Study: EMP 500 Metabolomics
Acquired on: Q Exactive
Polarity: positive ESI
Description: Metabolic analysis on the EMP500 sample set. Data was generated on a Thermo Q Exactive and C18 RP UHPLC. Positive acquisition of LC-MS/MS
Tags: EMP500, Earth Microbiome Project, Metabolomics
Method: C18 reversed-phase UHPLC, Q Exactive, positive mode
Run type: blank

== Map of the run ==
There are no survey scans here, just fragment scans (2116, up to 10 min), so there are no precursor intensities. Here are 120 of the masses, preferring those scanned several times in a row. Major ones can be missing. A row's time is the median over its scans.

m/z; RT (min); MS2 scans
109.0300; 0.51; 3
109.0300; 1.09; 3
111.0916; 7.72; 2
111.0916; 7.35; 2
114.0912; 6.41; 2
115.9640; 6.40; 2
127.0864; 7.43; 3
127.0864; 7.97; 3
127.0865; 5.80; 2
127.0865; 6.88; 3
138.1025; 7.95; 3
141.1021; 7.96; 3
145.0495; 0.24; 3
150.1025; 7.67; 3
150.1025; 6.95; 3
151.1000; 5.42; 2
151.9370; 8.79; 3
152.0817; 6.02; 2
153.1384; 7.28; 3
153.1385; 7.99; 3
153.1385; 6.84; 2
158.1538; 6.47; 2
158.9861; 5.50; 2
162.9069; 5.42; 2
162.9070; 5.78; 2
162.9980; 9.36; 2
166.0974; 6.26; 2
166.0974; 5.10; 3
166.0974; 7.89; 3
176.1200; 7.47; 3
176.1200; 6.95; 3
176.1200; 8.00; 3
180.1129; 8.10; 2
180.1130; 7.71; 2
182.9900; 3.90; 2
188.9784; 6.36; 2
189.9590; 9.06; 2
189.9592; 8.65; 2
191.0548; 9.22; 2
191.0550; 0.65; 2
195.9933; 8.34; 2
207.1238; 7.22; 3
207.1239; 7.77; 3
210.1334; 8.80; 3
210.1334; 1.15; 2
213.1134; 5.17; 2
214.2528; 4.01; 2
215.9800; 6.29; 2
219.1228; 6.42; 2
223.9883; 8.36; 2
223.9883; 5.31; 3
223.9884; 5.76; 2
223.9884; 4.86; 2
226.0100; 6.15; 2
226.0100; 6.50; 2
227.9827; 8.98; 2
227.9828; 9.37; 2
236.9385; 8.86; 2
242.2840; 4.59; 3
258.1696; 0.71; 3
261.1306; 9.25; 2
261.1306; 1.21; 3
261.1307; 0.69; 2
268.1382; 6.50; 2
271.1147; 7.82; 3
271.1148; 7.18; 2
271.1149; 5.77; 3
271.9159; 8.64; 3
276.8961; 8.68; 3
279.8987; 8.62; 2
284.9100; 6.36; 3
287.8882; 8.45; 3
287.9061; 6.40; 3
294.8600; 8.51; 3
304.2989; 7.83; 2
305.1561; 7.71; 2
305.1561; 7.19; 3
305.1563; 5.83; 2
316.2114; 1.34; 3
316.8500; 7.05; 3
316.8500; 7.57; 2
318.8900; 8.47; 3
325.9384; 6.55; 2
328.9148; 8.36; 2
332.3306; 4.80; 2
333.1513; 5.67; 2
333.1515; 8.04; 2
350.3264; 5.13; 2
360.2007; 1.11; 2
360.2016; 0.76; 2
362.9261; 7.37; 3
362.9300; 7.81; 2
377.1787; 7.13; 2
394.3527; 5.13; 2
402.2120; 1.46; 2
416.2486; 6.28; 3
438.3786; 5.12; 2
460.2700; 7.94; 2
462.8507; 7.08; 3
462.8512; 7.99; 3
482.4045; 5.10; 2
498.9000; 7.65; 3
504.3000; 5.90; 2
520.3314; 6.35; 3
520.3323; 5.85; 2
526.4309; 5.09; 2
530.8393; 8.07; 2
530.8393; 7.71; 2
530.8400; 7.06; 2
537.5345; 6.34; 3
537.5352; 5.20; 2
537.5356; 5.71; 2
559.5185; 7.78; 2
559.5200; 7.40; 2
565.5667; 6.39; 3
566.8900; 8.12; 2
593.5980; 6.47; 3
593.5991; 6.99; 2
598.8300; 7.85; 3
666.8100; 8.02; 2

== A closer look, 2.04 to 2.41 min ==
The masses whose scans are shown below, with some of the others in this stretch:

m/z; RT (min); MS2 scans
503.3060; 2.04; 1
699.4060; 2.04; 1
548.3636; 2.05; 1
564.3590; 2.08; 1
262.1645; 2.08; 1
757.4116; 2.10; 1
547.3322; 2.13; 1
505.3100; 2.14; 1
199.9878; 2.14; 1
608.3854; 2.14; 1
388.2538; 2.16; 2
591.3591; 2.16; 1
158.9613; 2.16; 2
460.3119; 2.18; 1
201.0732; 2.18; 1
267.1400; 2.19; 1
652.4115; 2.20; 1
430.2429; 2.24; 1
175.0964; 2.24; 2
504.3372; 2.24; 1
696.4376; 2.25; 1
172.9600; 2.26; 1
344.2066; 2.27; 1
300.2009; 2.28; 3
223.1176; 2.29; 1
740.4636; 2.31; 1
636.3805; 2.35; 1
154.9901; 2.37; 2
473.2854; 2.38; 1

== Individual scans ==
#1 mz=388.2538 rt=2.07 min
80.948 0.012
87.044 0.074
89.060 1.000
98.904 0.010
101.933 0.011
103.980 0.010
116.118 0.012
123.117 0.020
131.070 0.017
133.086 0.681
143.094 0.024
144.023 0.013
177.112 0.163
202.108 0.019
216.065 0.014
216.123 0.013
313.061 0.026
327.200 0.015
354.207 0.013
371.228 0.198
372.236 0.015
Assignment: [M+NH4]+ of C16H34O9, probably Octaethylene glycol, OCCOCCOCCOCCOCCOCCOCCOCCO. (p = 0.89). Likely class: Organooxygen compounds.
Possible structures for C16H34O9 [M+NH4]+ (probability): Octaethylene glycol, OCCOCCOCCOCCOCCOCCOCCOCCO, p=0.89 | none of these, p=0.11
Peak formulas, by exact mass: 87.044 = C4H7O2+ | 89.060 = C4H9O2+ from *CCOCCO | 133.086 = C6H13O3+ from *CCOCCOCCO | 177.112 = C8H17O4+ from *CCOCCOCCOCCO | 371.228 = C16H35O9+

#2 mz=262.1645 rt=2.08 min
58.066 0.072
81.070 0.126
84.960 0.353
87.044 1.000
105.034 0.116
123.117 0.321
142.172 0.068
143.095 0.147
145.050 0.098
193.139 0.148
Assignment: Ion C12H24NO5+, likely [M+NH4]+ of C12H20O5; structure open. A better scan would help confirm this. (p = 0.91).
Peak formulas, by exact mass: 81.070 = C6H9+ | 87.044 = C4H7O2+ | 105.034 = C7H5O+ | 123.117 = C9H15+ | 145.050 = C6H9O4+

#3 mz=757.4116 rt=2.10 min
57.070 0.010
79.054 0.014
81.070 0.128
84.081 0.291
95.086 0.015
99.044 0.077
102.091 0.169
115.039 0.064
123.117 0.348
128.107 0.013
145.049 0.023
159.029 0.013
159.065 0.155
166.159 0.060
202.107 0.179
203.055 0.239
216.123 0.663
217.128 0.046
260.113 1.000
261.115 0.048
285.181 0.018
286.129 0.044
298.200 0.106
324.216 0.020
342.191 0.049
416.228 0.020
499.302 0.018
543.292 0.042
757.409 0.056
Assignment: Formula candidates: C37H61N2O14+, score 0.10. Small ions: 166.159 C11H20N+, 123.117 C9H15+, 115.039 C5H7O3+, 84.081 C5H10N+, 81.070 C6H9+. Possible markers: 84.081 (lysine or pipecolate immonium).

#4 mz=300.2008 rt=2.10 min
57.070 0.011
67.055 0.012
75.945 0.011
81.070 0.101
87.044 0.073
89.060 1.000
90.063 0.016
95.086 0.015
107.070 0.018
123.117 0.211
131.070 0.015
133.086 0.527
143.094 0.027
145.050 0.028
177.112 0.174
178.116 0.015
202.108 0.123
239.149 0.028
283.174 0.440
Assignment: [M+NH4]+ of C12H26O7, probably Hexaethylene glycol, OCCOCCOCCOCCOCCOCCO. (p = 0.79). Likely class: Organooxygen compounds.
Possible structures for C12H26O7 [M+NH4]+ (probability): Hexaethylene glycol, OCCOCCOCCOCCOCCOCCO, p=0.79 | none of these, p=0.21
Peak formulas, by exact mass: 81.070 = C6H9+ | 87.044 = C4H7O2+ | 89.060 = C4H9O2+ from *CCOCCO | 123.117 = C9H15+ | 133.086 = C6H13O3+ from *CCOCCOCCO | 202.108 = C9H16NO4+ | 283.174 = C12H27O7+

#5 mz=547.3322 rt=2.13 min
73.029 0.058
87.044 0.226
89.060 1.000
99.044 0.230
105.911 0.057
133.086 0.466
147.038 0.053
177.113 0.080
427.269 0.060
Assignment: [M+H]+ of C24H50O13, probably dodecaethylene glycol, OCCOCCOCCOCCOCCOCCOCCOCCOCCOCCOCCOCCO. (p = 0.82). Likely class: Organooxygen compounds.
Possible structures for C24H50O13 [M+H]+ (probability): dodecaethylene glycol, OCCOCCOCCOCCOCCOCCOCCOCCOCCOCCOCCOCCO, p=0.82 | none of these, p=0.18
Peak formulas, by exact mass: 73.029 = C3H5O2+ | 87.044 = C4H7O2+ | 89.060 = C4H9O2+ from *CCOCCO | 99.044 = C5H7O2+ | 133.086 = C6H13O3+ from *CCOCCOCCO | 177.113 = C8H17O4+ from *CCOCCOCCOCCO | 427.269 = C23H39O7+

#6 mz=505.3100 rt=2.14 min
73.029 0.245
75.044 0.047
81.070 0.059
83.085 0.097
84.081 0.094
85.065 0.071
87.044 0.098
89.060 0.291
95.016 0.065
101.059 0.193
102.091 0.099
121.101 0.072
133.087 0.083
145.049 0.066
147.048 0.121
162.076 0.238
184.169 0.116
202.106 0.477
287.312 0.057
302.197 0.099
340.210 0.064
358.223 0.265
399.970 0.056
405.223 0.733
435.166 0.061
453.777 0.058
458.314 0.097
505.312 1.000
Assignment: Small ions: 133.087 C6H13O3+, 121.101 C9H13+, 89.060 C4H9O2+, 87.044 C4H7O2+, 84.081 C5H10N+, 83.085 C6H11+, 81.070 C6H9+, 75.044 C3H7O2+, 73.029 C3H5O2+. Possible markers: 89.060 (polyethylene glycol unit).

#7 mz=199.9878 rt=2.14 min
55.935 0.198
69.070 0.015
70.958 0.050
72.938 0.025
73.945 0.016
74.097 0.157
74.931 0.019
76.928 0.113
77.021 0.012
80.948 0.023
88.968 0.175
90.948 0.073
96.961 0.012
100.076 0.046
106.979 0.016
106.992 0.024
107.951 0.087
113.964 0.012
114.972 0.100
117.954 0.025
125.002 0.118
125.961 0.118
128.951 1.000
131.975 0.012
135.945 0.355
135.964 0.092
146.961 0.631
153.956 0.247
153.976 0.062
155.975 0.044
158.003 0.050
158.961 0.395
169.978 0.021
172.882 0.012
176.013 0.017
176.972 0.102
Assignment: Reads as inorganic or metal-containing ion. (p = 0.80)

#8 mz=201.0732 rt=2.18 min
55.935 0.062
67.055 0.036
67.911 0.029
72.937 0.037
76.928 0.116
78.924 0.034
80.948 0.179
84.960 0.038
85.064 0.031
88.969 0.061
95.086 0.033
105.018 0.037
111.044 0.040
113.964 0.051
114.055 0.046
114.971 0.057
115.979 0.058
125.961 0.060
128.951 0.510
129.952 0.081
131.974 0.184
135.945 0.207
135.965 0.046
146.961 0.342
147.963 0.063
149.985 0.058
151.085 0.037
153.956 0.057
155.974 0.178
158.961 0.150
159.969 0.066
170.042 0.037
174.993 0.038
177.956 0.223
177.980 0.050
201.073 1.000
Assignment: Reads as inorganic or metal-containing ion. (p = 0.80)

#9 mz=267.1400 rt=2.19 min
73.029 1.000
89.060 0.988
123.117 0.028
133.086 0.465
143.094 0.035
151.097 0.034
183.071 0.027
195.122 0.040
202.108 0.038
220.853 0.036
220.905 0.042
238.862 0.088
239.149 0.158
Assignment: Small ions: 89.060 C4H9O2+, 73.029 C3H5O2+. Possible markers: 89.060 (polyethylene glycol unit).

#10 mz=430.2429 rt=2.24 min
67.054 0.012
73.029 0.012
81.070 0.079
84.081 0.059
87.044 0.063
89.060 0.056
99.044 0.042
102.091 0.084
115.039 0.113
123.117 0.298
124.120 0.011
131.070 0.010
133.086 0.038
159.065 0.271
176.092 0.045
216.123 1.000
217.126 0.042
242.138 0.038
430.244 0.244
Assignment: [M+H]+ of C21H35NO8, probably COC(=O)CCC(=O)OCCN1C(C)(C)CC(OC(=O)CCC(=O)OC)CC1(C)C. (p = 0.78). Likely class: Carboxylic acids and derivatives.
Possible structures for C21H35NO8 [M+H]+ (probability): COC(=O)CCC(=O)OCCN1C(C)(C)CC(OC(=O)CCC(=O)OC)CC1(C)C, p=0.78 | none of these, p=0.22
Peak formulas, by exact mass: 81.070 = C6H9+ | 84.081 = C5H10N+ tetrahydropyridinium (piperidine type) | 87.044 = C4H7O2+ from *CCC(=O)OC | 89.060 = C4H9O2+ from *CCC(=O)OC | 99.044 = C5H7O2+ | 102.091 = C5H12NO+ | 115.039 = C5H7O3+ from *C(=O)CCC(=O)OC | 123.117 = C9H15+ | 159.065 = C7H11O4+ from *CCOC(=O)CCC(=O)OC | 176.092 = C7H14NO4+ | 216.123 = C10H18NO4+ | 430.244 = C21H36NO8+ (precursor)

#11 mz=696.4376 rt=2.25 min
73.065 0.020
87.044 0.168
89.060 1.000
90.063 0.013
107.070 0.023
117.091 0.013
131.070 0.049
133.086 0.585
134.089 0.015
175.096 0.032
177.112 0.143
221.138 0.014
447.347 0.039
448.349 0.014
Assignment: [M+NH4]+ of C30H62O16, probably HO-PEG15-OH, OCCOCCOCCOCCOCCOCCOCCOCCOCCOCCOCCOCCOCCOCCOCCO. (p = 0.89). Likely class: Organooxygen compounds.
Possible structures for C30H62O16 [M+NH4]+ (probability): HO-PEG15-OH, OCCOCCOCCOCCOCCOCCOCCOCCOCCOCCOCCOCCOCCOCCOCCO, p=0.89 | none of these, p=0.11
Peak formulas, by exact mass: 87.044 = C4H7O2+ | 89.060 = C4H9O2+ from *CCOCCO | 131.070 = C6H11O3+ | 133.086 = C6H13O3+ from *CCOCCOCCO | 177.112 = C8H17O4+ from *CCOCCOCCOCCO

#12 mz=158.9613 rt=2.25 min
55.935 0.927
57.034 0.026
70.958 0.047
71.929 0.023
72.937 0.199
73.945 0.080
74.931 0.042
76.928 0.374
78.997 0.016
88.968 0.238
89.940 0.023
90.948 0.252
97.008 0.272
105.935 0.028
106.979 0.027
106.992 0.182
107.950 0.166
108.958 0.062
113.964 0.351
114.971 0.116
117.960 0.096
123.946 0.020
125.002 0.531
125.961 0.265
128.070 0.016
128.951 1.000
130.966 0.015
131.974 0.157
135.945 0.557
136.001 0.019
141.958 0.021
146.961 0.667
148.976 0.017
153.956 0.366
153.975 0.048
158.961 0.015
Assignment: Reads as salt cluster ion. (p = 0.80)

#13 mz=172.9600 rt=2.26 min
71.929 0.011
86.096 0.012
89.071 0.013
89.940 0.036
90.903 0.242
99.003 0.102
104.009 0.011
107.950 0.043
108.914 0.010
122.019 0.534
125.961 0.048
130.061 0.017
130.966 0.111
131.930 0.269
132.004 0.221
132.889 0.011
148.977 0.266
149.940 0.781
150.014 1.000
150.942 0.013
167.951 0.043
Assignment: Reads as inorganic or metal-containing ion. (p = 0.80)

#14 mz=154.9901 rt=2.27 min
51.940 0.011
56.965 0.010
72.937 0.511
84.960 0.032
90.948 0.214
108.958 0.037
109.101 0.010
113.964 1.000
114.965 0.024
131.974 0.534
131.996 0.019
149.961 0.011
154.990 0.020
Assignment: Reads as inorganic or metal-containing ion. (p = 0.80)

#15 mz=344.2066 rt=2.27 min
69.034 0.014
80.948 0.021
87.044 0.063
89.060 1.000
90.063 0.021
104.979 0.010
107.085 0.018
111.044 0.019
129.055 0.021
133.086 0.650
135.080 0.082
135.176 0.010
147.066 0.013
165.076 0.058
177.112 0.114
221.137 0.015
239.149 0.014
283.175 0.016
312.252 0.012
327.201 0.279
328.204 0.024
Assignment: Composition C17H30NO6+; not identified further. A better scan would help confirm this. (p = 0.92).
Peak formulas, by exact mass: 87.044 = C4H7O2+ | 89.060 = C4H9O2+ | 133.086 = C6H13O3+ | 135.080 = C9H11O+ | 165.076 = C6H13O5+ | 177.112 = C8H17O4+

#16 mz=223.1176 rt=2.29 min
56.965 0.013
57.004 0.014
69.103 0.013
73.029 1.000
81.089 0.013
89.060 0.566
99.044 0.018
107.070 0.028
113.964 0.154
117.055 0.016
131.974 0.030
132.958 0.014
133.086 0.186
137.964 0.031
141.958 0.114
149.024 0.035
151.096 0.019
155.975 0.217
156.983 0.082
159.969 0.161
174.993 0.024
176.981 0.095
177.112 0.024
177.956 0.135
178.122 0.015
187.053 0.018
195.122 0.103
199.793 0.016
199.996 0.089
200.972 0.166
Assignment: [M+H]+ of C9H18O6; best candidate, uncertain: 2-[2-[2-(2-hydroxyethoxy)ethoxy]ethoxy]ethyl formate, O=COCCOCCOCCOCCO. (p = 0.51). Likely class: Carboxylic acids and derivatives.
Possible structures for C9H18O6 [M+H]+ (probability): 2-[2-[2-(2-hydroxyethoxy)ethoxy]ethoxy]ethyl formate, O=COCCOCCOCCOCCO, p=0.51 | none of these, p=0.49
Peak formulas, by exact mass: 73.029 = C3H5O2+ | 89.060 = C4H9O2+ | 133.086 = C6H13O3+ | 195.122 = C8H19O5+

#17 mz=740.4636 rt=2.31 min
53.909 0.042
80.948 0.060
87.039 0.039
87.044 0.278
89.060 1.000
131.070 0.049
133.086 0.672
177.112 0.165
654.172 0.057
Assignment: [M+NH4]+ of C32H66O17, probably HO-PEG16-OH, OCCOCCOCCOCCOCCOCCOCCOCCOCCOCCOCCOCCOCCOCCOCCOCCO. (p = 0.81). Likely class: Organooxygen compounds.
Possible structures for C32H66O17 [M+NH4]+ (probability): HO-PEG16-OH, OCCOCCOCCOCCOCCOCCOCCOCCOCCOCCOCCOCCOCCOCCOCCOCCO, p=0.81 | none of these, p=0.19
Peak formulas, by exact mass: 87.044 = C4H7O2+ | 89.060 = C4H9O2+ from *CCOCCO | 131.070 = C6H11O3+ | 133.086 = C6H13O3+ from *CCOCCOCCO | 177.112 = C8H17O4+ from *CCOCCOCCOCCO

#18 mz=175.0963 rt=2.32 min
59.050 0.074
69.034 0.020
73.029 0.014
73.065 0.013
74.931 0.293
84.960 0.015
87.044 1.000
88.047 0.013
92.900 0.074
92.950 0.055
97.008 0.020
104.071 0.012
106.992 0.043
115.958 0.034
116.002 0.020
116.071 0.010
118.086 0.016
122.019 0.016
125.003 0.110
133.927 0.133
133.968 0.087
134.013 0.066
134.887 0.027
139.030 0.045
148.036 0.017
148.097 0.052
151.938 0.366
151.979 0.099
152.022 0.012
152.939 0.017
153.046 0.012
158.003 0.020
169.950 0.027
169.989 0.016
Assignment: Ion C8H15O4+, likely [M+H]+ of C8H14O4; structure open. (p = 0.73).
Possible structures for C8H14O4 [M+H]+ (probability): Fructone, CCOC(=O)CC1(C)OCCO1, p=0.35 | propyl 1,4-dioxane-2-carboxylate, CCCOC(=O)C1COCCO1, p=0.13 | propan-2-yl 1,4-dioxane-2-carboxylate, CC(C)OC(=O)C1COCCO1, p=0.04 | none of these, p=0.48
Peak formulas, by exact mass: 59.050 = C3H7O+ | 87.044 = C4H7O2+

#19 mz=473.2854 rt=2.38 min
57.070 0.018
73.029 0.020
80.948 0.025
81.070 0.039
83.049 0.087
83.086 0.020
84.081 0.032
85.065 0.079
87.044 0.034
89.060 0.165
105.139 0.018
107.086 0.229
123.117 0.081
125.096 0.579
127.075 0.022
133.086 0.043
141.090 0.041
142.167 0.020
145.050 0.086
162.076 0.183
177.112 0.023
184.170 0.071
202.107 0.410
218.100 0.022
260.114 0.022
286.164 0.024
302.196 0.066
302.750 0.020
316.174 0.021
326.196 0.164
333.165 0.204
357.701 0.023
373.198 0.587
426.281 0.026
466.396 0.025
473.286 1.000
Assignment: Formula candidates: C23H41N2O8+, score 0.28. Small ions: 123.117 C9H15+, 107.086 C8H11+, 89.060 C4H9O2+, 87.044 C4H7O2+, 84.081 C5H10N+, 81.070 C6H9+. Possible markers: 89.060 (polyethylene glycol unit).

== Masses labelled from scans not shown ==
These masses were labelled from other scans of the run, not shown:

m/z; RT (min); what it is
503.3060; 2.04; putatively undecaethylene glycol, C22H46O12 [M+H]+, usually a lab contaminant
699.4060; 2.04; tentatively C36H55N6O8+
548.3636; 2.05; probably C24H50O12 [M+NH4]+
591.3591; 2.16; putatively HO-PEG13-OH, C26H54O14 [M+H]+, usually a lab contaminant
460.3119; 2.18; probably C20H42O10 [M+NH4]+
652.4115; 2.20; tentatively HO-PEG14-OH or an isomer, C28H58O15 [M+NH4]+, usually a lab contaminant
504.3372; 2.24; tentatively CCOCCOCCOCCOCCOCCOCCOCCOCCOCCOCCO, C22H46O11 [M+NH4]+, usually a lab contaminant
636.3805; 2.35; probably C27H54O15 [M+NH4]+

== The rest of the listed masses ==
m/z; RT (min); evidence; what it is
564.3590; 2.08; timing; probably [M+NH4]+ of the molecule that gives 547.3322 (likely dodecaethylene glycol), usually a lab contaminant
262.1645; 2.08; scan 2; probably C12H20O5 [M+NH4]+
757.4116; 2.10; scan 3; unknown
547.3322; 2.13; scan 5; likely dodecaethylene glycol, C24H50O13 [M+H]+, usually a lab contaminant
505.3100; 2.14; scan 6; unknown
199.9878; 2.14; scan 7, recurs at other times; probably an inorganic or metal-containing ion (perhaps background, or a peak's tail)
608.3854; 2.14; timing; probably [M+NH4]+ of the molecule that gives 591.3591 (putatively HO-PEG13-OH), usually a lab contaminant
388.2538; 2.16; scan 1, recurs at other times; likely Octaethylene glycol, C16H34O9 [M+NH4]+, usually a lab contaminant (perhaps background, or a peak's tail)
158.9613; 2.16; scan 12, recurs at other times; probably a salt cluster ion (perhaps background, or a peak's tail)
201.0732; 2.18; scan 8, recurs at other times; probably an inorganic or metal-containing ion (perhaps background, or a peak's tail)
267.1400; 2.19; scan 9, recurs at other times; unknown (perhaps background, or a peak's tail)
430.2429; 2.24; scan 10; likely COC(=O)CCC(=O)OCCN1C(C)(C)CC(OC(=O)CCC(=O)OC)CC1(C)C, C21H35NO8 [M+H]+, usually a lab contaminant
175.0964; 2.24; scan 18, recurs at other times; probably C8H14O4 [M+H]+ (perhaps background, or a peak's tail)
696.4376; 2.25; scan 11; likely HO-PEG15-OH, C30H62O16 [M+NH4]+, usually a lab contaminant
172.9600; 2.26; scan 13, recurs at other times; probably an inorganic or metal-containing ion (perhaps background, or a peak's tail)
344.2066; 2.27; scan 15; probably C17H30NO6+
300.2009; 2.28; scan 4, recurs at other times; likely Hexaethylene glycol, C12H26O7 [M+NH4]+, usually a lab contaminant (perhaps background, or a peak's tail)
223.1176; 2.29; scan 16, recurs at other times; tentatively 2-[2-[2-(2-hydroxyethoxy)ethoxy]ethoxy]ethyl formate, C9H18O6 [M+H]+, usually a lab contaminant (perhaps background, or a peak's tail)
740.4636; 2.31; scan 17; likely HO-PEG16-OH, C32H66O17 [M+NH4]+, usually a lab contaminant
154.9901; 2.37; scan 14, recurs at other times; probably an inorganic or metal-containing ion (perhaps background, or a peak's tail)
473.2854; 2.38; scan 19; unknown

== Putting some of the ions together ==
- At 2.13 min, 2 masses probably come from one molecule, likely dodecaethylene glycol (C24H50O13), usually a lab contaminant: 547.3322 [M+H]+ and 564.3590 [M+NH4]+.
- At 2.16 min, 2 masses probably come from one molecule, putatively HO-PEG13-OH (C26H54O14), usually a lab contaminant: 591.3591 [M+H]+ and 608.3854 [M+NH4]+.